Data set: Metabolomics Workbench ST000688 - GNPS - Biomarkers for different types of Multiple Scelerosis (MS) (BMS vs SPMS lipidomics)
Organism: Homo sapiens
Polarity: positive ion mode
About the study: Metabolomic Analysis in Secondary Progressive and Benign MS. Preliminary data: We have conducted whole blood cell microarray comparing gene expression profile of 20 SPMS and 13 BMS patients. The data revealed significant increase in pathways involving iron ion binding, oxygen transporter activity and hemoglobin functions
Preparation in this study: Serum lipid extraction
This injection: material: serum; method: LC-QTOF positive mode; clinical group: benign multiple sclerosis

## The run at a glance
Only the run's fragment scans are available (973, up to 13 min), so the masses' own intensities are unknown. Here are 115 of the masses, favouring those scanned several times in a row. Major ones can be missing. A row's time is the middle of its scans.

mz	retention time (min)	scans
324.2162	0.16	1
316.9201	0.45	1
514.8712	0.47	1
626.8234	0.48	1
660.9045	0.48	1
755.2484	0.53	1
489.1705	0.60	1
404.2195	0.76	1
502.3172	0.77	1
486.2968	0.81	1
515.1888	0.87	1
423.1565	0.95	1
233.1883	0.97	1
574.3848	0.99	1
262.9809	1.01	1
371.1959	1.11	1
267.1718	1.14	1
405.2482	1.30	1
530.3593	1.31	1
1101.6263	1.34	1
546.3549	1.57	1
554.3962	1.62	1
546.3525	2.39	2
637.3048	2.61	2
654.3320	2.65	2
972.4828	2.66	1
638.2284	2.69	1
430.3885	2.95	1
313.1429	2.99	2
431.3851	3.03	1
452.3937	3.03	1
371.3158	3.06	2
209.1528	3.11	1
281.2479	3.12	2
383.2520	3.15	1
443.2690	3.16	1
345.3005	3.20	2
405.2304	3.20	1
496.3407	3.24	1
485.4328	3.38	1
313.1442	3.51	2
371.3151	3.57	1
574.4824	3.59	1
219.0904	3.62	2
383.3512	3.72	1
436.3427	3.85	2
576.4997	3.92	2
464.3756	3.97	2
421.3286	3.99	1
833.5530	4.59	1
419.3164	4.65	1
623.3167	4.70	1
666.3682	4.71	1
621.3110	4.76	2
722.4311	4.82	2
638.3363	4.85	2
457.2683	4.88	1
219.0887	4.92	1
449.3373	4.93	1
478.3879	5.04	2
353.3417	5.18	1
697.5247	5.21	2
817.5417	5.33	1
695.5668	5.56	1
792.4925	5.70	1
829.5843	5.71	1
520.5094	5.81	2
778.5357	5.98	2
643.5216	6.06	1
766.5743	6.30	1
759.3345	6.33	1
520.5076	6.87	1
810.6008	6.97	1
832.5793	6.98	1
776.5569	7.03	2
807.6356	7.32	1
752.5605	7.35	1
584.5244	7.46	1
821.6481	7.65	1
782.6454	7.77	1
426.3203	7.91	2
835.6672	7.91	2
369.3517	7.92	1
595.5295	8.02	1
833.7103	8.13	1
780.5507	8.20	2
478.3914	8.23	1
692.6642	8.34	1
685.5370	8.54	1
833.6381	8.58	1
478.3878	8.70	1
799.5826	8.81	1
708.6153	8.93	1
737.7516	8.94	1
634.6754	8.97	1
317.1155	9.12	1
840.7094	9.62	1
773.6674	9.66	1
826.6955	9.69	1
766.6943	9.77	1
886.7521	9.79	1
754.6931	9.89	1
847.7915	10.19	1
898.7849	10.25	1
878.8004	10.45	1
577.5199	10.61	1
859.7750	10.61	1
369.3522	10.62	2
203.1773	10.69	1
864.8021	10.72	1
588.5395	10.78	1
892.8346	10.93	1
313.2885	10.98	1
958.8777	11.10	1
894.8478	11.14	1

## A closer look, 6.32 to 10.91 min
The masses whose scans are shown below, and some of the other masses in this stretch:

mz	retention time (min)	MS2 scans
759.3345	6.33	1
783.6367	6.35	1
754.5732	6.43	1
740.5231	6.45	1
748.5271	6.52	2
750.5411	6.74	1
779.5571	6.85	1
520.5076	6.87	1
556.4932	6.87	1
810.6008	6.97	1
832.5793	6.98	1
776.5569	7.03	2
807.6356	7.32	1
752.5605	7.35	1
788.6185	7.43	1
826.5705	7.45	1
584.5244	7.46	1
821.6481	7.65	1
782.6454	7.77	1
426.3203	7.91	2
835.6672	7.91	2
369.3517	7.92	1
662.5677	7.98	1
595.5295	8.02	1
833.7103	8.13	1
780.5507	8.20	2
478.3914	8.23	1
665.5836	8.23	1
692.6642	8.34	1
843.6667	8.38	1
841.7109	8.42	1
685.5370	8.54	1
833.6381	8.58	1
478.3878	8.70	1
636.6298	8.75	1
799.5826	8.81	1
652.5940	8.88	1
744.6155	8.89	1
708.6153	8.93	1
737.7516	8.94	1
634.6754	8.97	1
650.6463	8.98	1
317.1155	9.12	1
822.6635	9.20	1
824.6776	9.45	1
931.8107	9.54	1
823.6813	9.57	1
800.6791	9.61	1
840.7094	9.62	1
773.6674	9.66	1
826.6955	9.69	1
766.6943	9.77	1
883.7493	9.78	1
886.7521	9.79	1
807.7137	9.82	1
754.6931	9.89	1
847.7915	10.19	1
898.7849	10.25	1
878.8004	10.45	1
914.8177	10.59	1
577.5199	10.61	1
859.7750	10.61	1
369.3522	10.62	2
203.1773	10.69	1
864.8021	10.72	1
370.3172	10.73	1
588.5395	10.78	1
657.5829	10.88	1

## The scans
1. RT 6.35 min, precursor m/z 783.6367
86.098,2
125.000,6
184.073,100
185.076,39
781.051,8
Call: SM 40:3;O2, C45H87N2O6P, [M+H]+; sphingomyelin by its class-specific fragments.
Peak formulas, by exact mass: 184.073 = C5H15NO4P+ | 125.000 = C2H6O4P+

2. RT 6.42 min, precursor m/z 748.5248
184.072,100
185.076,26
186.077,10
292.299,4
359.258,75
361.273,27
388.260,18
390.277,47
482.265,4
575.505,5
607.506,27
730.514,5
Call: Composition C43H75NO7P+; not identified further. Confidence 1.00. Class: Glycerophospholipids.
Peak formulas, by exact mass: 730.514 = C43H73NO6P+ | 575.505 = C37H67O4+ | 361.273 = C23H37O3+ | 359.258 = C23H35O3+ | 184.072 = C5H15NO4P+

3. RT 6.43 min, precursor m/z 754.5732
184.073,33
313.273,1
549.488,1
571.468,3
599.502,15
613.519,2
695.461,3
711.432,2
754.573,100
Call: Best ion formula, uncertain: C43H81NO7P+. Confidence 0.82.
Peak formulas, by exact mass: 754.573 = C43H81NO7P+ (precursor) | 613.519 = C40H69O4+ | 599.502 = C39H67O4+ | 571.468 = C37H63O4+ | 184.073 = C5H15NO4P+

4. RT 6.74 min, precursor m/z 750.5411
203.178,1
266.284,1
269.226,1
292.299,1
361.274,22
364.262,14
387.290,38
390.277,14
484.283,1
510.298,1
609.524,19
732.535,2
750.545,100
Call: Ion C43H77NO7P+, likely [M+H]+ of C43H76NO7P; structure open. Confidence 0.99. Class: Glycerophospholipids.
Peak formulas, by exact mass: 750.545 = C43H77NO7P+ (precursor) | 732.535 = C43H75NO6P+ | 609.524 = C41H69O3+ | 387.290 = C25H39O3+ | 361.274 = C23H37O3+

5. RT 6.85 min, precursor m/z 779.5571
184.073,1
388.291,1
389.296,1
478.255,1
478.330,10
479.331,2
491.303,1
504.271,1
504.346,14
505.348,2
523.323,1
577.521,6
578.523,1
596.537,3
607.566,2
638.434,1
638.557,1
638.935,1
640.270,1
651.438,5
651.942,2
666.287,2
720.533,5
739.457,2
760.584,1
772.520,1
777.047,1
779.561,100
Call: Best ion formula, uncertain: C40H80N2O10P+. Another ion of the same compound would help confirm this. Confidence 0.80.
Peak formulas, by exact mass: 779.561 = C40H80N2O10P+ (precursor) | 638.434 = C32H65NO9P+ | 504.346 = C26H51NO6P+ | 478.330 = C24H49NO6P+ | 478.255 = C22H41NO8P+ | 184.073 = C5H15NO4P+

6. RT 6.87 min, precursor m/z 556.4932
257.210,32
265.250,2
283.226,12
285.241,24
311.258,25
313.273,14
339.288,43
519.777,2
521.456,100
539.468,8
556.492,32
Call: Fragments are those of a diacylglycerol. Mass fits DG 30:1, C33H62O5, as [M+NH4]+.
Peak formulas, by exact mass: 556.492 = C33H66NO5+ (precursor) | 539.468 = C33H63O5+ | 521.456 = C33H61O4+ | 339.288 = C21H39O3+ | 313.273 = C19H37O3+ | 311.258 = C19H35O3+ | 285.241 = C17H33O3+ | 283.226 = C17H31O3+ | 257.210 = C15H29O3+

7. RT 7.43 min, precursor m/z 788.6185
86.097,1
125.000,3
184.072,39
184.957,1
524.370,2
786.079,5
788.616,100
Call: PC 36:1, C44H86NO8P, [M+H]+; phosphatidylcholine by its class-specific fragments. Only the total of carbons and double bonds is known.
Peak formulas, by exact mass: 788.616 = C44H87NO8P+ (precursor) | 524.370 = C26H55NO7P+ | 184.072 = C5H15NO4P+ | 125.000 = C2H6O4P+

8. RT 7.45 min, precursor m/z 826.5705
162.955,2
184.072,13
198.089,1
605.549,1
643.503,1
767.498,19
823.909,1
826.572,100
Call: Elutes with scan 7, and the two masses fit one molecule, C44H86NO8P, as [M+H]+ there and [M+K]+ here. Probably PC 36:1, C44H86NO8P, as [M+K]+. Another ion of the same compound would help confirm this. Confidence 0.85.
Peak formulas, by exact mass: 826.572 = C44H86KNO8P+ (precursor) | 767.498 = C41H77KO8P+ | 162.955 = C2H5KO4P+

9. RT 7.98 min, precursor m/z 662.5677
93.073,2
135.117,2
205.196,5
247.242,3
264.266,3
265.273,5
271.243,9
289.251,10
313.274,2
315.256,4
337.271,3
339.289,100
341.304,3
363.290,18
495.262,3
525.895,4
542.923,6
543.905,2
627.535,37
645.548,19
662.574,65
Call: Ion C41H76NO5+, likely [M+NH4]+ of C41H72O5; structure open. Confidence 0.95. Class: Glycerolipids.
Peak formulas, by exact mass: 662.574 = C41H76NO5+ (precursor) | 645.548 = C41H73O5+ | 627.535 = C41H71O4+ | 363.290 = C23H39O3+ | 339.289 = C21H39O3+ | 289.251 = C20H33O+ | 271.243 = C20H31+ | 205.196 = C15H25+

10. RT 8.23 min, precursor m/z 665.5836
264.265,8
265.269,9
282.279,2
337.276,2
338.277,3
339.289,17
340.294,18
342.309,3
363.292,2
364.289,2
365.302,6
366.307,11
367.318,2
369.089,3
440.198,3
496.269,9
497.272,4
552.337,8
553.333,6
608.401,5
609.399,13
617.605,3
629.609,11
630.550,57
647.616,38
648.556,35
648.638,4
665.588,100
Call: Neutral losses: NH3 to 648.556, H2O + NH3 to 630.550, HCl to 629.609.

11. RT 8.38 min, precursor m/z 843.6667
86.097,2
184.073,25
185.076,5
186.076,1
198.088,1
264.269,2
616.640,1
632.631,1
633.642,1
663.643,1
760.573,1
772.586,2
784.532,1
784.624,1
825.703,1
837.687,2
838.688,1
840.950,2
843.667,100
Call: Probably PC 40:2, C48H92NO8P, as [M+H]+. The selected precursor is its M+1 isotope peak. Confidence 0.79.

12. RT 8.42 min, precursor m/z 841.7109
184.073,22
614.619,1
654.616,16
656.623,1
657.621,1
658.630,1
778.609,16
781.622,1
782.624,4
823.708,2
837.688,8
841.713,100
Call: Tentatively the lipid SM 44:2;O2 (C49H97N2O6P, [M+H]+).

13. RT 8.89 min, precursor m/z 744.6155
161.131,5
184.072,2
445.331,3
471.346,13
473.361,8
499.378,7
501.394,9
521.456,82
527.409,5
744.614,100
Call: Best ion formula, uncertain: C46H82NO6+.
Peak formulas, by exact mass: 744.614 = C46H82NO6+ (precursor) | 527.409 = C34H55O4+ | 521.456 = C33H61O4+ | 501.394 = C32H53O4+ | 499.378 = C32H51O4+ | 473.361 = C30H49O4+ | 471.346 = C30H47O4+ | 161.131 = C12H17+

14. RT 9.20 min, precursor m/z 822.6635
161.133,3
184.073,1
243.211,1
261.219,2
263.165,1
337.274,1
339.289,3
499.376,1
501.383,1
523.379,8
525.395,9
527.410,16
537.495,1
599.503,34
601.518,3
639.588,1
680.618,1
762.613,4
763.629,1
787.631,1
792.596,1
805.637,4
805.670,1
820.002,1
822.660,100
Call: Ion C52H88NO6+, likely [M+NH4]+ of C52H84O6; structure open. Confidence 0.87. Class: Glycerolipids.
Peak formulas, by exact mass: 822.660 = C52H88NO6+ (precursor) | 805.637 = C52H85O6+ | 601.518 = C39H69O4+ | 599.503 = C39H67O4+ | 527.410 = C34H55O4+ | 525.395 = C34H53O4+ | 523.379 = C34H51O4+ | 339.289 = C21H39O3+ | 161.133 = C12H17+

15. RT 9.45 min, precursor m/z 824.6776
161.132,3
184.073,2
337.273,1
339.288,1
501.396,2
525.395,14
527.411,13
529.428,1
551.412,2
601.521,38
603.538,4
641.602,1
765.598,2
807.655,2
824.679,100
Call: Best ion formula, uncertain: C52H90NO6+.
Peak formulas, by exact mass: 824.679 = C52H90NO6+ (precursor) | 807.655 = C52H87O6+ | 765.598 = C49H81O6+ | 603.538 = C39H71O4+ | 601.521 = C39H69O4+ | 551.412 = C36H55O4+ | 527.411 = C34H55O4+ | 525.395 = C34H53O4+ | 501.396 = C32H53O4+ | 161.132 = C12H17+

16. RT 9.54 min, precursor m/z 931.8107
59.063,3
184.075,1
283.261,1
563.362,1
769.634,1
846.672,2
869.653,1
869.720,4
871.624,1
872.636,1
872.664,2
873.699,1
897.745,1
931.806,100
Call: Best ion formula, uncertain: C57H107N2O7+. Another ion of the same compound would help confirm this.

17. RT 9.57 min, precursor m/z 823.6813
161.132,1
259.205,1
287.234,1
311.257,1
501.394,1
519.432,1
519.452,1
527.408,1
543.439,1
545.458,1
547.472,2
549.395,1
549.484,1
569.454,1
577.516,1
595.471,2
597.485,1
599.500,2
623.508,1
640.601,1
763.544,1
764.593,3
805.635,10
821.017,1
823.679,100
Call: Best ion formula, uncertain: C53H91O6+.

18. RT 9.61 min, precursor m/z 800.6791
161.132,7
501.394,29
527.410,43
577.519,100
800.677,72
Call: Best ion formula, uncertain: C50H90NO6+.
Peak formulas, by exact mass: 800.677 = C50H90NO6+ (precursor) | 577.519 = C37H69O4+ | 527.410 = C34H55O4+ | 501.394 = C32H53O4+ | 161.132 = C12H17+

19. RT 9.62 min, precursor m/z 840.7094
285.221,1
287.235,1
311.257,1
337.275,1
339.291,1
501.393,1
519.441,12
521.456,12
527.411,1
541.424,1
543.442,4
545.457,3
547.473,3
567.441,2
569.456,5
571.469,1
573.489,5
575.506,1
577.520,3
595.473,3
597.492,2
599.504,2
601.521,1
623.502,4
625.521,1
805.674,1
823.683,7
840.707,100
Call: Lipid: TG 50:6 (C53H90O6, [M+NH4]+).
Peak formulas, by exact mass: 840.707 = C53H94NO6+ (precursor) | 823.683 = C53H91O6+ | 805.674 = C53H89O5+ | 625.521 = C41H69O4+ | 623.502 = C41H67O4+ | 601.521 = C39H69O4+ | 599.504 = C39H67O4+ | 597.492 = C39H65O4+ | 595.473 = C39H63O4+ | 577.520 = C37H69O4+ | 575.506 = C37H67O4+ | 573.489 = C37H65O4+ | 571.469 = C37H63O4+ | 569.456 = C37H61O4+ | 567.441 = C37H59O4+ | 547.473 = C35H63O4+ | 545.457 = C35H61O4+ | 543.442 = C35H59O4+ | 541.424 = C35H57O4+ | 527.411 = C34H55O4+ | 521.456 = C33H61O4+ | 519.441 = C33H59O4+ | 501.393 = C32H53O4+ | 339.291 = C21H39O3+ | 337.275 = C21H37O3+ | 311.257 = C19H35O3+ | 287.235 = C20H31O+ | 285.221 = C20H29O+

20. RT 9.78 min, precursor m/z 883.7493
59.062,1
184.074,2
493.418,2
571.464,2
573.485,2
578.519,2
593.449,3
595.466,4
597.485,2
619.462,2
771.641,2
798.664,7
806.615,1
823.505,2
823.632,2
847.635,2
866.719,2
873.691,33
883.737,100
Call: Composition C55H99N2O6+; not identified further. Another ion of the same compound would help confirm this.

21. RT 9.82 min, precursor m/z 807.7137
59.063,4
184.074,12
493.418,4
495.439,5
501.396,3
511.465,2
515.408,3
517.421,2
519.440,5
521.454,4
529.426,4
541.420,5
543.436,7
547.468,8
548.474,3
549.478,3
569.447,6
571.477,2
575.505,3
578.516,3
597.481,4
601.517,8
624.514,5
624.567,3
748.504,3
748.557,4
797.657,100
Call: Best ion formula, uncertain: C49H95N2O6+. Another ion of the same compound would help confirm this.

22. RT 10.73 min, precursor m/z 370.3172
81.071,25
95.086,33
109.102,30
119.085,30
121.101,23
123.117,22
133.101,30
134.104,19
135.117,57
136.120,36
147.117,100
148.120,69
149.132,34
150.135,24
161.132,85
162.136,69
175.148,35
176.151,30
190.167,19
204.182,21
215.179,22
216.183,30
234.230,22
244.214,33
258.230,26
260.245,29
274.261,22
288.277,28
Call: Small ions: 121.101 C9H13+, 109.102 C8H13+, 95.086 C7H11+, 81.071 C6H9+.

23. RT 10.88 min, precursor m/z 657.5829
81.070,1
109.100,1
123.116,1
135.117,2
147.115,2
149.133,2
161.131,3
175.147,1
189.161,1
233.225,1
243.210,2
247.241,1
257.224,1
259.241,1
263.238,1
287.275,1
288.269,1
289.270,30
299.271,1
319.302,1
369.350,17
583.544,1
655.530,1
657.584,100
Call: Small ions: 149.133 C11H17+, 135.117 C10H15+.

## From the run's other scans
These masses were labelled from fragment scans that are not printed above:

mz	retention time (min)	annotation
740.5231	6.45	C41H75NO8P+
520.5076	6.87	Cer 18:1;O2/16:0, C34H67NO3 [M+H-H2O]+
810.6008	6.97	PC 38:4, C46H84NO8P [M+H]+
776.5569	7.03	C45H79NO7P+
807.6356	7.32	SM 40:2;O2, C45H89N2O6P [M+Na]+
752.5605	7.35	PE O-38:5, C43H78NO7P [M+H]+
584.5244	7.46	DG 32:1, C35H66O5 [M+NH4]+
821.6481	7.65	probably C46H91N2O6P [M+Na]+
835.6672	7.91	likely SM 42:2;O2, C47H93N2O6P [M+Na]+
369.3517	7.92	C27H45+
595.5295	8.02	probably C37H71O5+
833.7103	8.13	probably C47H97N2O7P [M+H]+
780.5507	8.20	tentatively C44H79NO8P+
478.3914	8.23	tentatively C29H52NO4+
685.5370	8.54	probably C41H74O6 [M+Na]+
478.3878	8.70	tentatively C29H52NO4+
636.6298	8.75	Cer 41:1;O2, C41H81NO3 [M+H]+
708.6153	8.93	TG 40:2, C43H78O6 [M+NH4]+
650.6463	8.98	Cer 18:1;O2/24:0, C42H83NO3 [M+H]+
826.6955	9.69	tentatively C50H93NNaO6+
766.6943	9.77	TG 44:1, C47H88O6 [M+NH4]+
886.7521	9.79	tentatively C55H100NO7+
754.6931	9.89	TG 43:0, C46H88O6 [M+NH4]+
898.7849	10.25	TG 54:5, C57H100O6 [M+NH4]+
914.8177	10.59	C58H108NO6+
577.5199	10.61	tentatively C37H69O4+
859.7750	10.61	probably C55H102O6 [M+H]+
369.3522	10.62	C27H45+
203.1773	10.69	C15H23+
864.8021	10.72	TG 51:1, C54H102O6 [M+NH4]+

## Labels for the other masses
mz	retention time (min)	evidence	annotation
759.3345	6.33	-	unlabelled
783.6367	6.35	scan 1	SM 40:3;O2, C45H87N2O6P [M+H]+
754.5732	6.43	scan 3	tentatively C43H81NO7P+
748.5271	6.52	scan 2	C43H75NO7P+
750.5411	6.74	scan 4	probably C43H76NO7P [M+H]+
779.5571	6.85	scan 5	tentatively C40H80N2O10P+
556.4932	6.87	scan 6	DG 30:1, C33H62O5 [M+NH4]+
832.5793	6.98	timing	probably [M+Na]+ of the molecule that gives 810.6008 (PC 38:4)
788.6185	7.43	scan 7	PC 36:1, C44H86NO8P [M+H]+
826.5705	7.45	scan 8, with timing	probably [M+K]+ of the molecule that gives 788.6185 (PC 36:1)
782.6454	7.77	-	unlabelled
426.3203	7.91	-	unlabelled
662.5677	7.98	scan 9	probably C41H72O5 [M+NH4]+
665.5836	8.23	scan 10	unlabelled
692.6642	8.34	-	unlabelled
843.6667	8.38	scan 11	perhaps an isotope peak of C48H93NO8P+
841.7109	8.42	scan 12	tentatively SM 44:2;O2, C49H97N2O6P [M+H]+
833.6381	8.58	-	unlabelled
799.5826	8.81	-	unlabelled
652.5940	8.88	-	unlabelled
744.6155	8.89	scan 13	tentatively C46H82NO6+
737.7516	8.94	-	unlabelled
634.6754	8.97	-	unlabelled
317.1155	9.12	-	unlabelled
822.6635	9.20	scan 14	probably C52H84O6 [M+NH4]+
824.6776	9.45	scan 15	tentatively C52H90NO6+
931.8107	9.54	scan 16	tentatively C57H107N2O7+
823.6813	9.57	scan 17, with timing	probably [M+H]+ of the molecule that gives 840.7094 (TG 50:6)
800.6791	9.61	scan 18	tentatively C50H90NO6+
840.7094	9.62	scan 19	TG 50:6, C53H90O6 [M+NH4]+
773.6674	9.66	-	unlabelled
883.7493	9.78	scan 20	probably C55H99N2O6+
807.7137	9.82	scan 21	tentatively C49H95N2O6+
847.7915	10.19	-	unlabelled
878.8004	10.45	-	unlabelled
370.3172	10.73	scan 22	unlabelled
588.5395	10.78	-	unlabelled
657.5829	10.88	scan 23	unlabelled

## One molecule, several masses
- At 6.97 min, 2 masses probably come from one molecule, PC 38:4 (C46H84NO8P): 810.6008 [M+H]+ and 832.5793 [M+Na]+.
- At 7.43 min, 2 masses probably come from one molecule, PC 36:1 (C44H86NO8P): 788.6185 [M+H]+ and 826.5705 [M+K]+.
- At 9.62 min, 2 masses probably come from one molecule, TG 50:6 (C53H90O6): 840.7094 [M+NH4]+ and 823.6813 [M+H]+.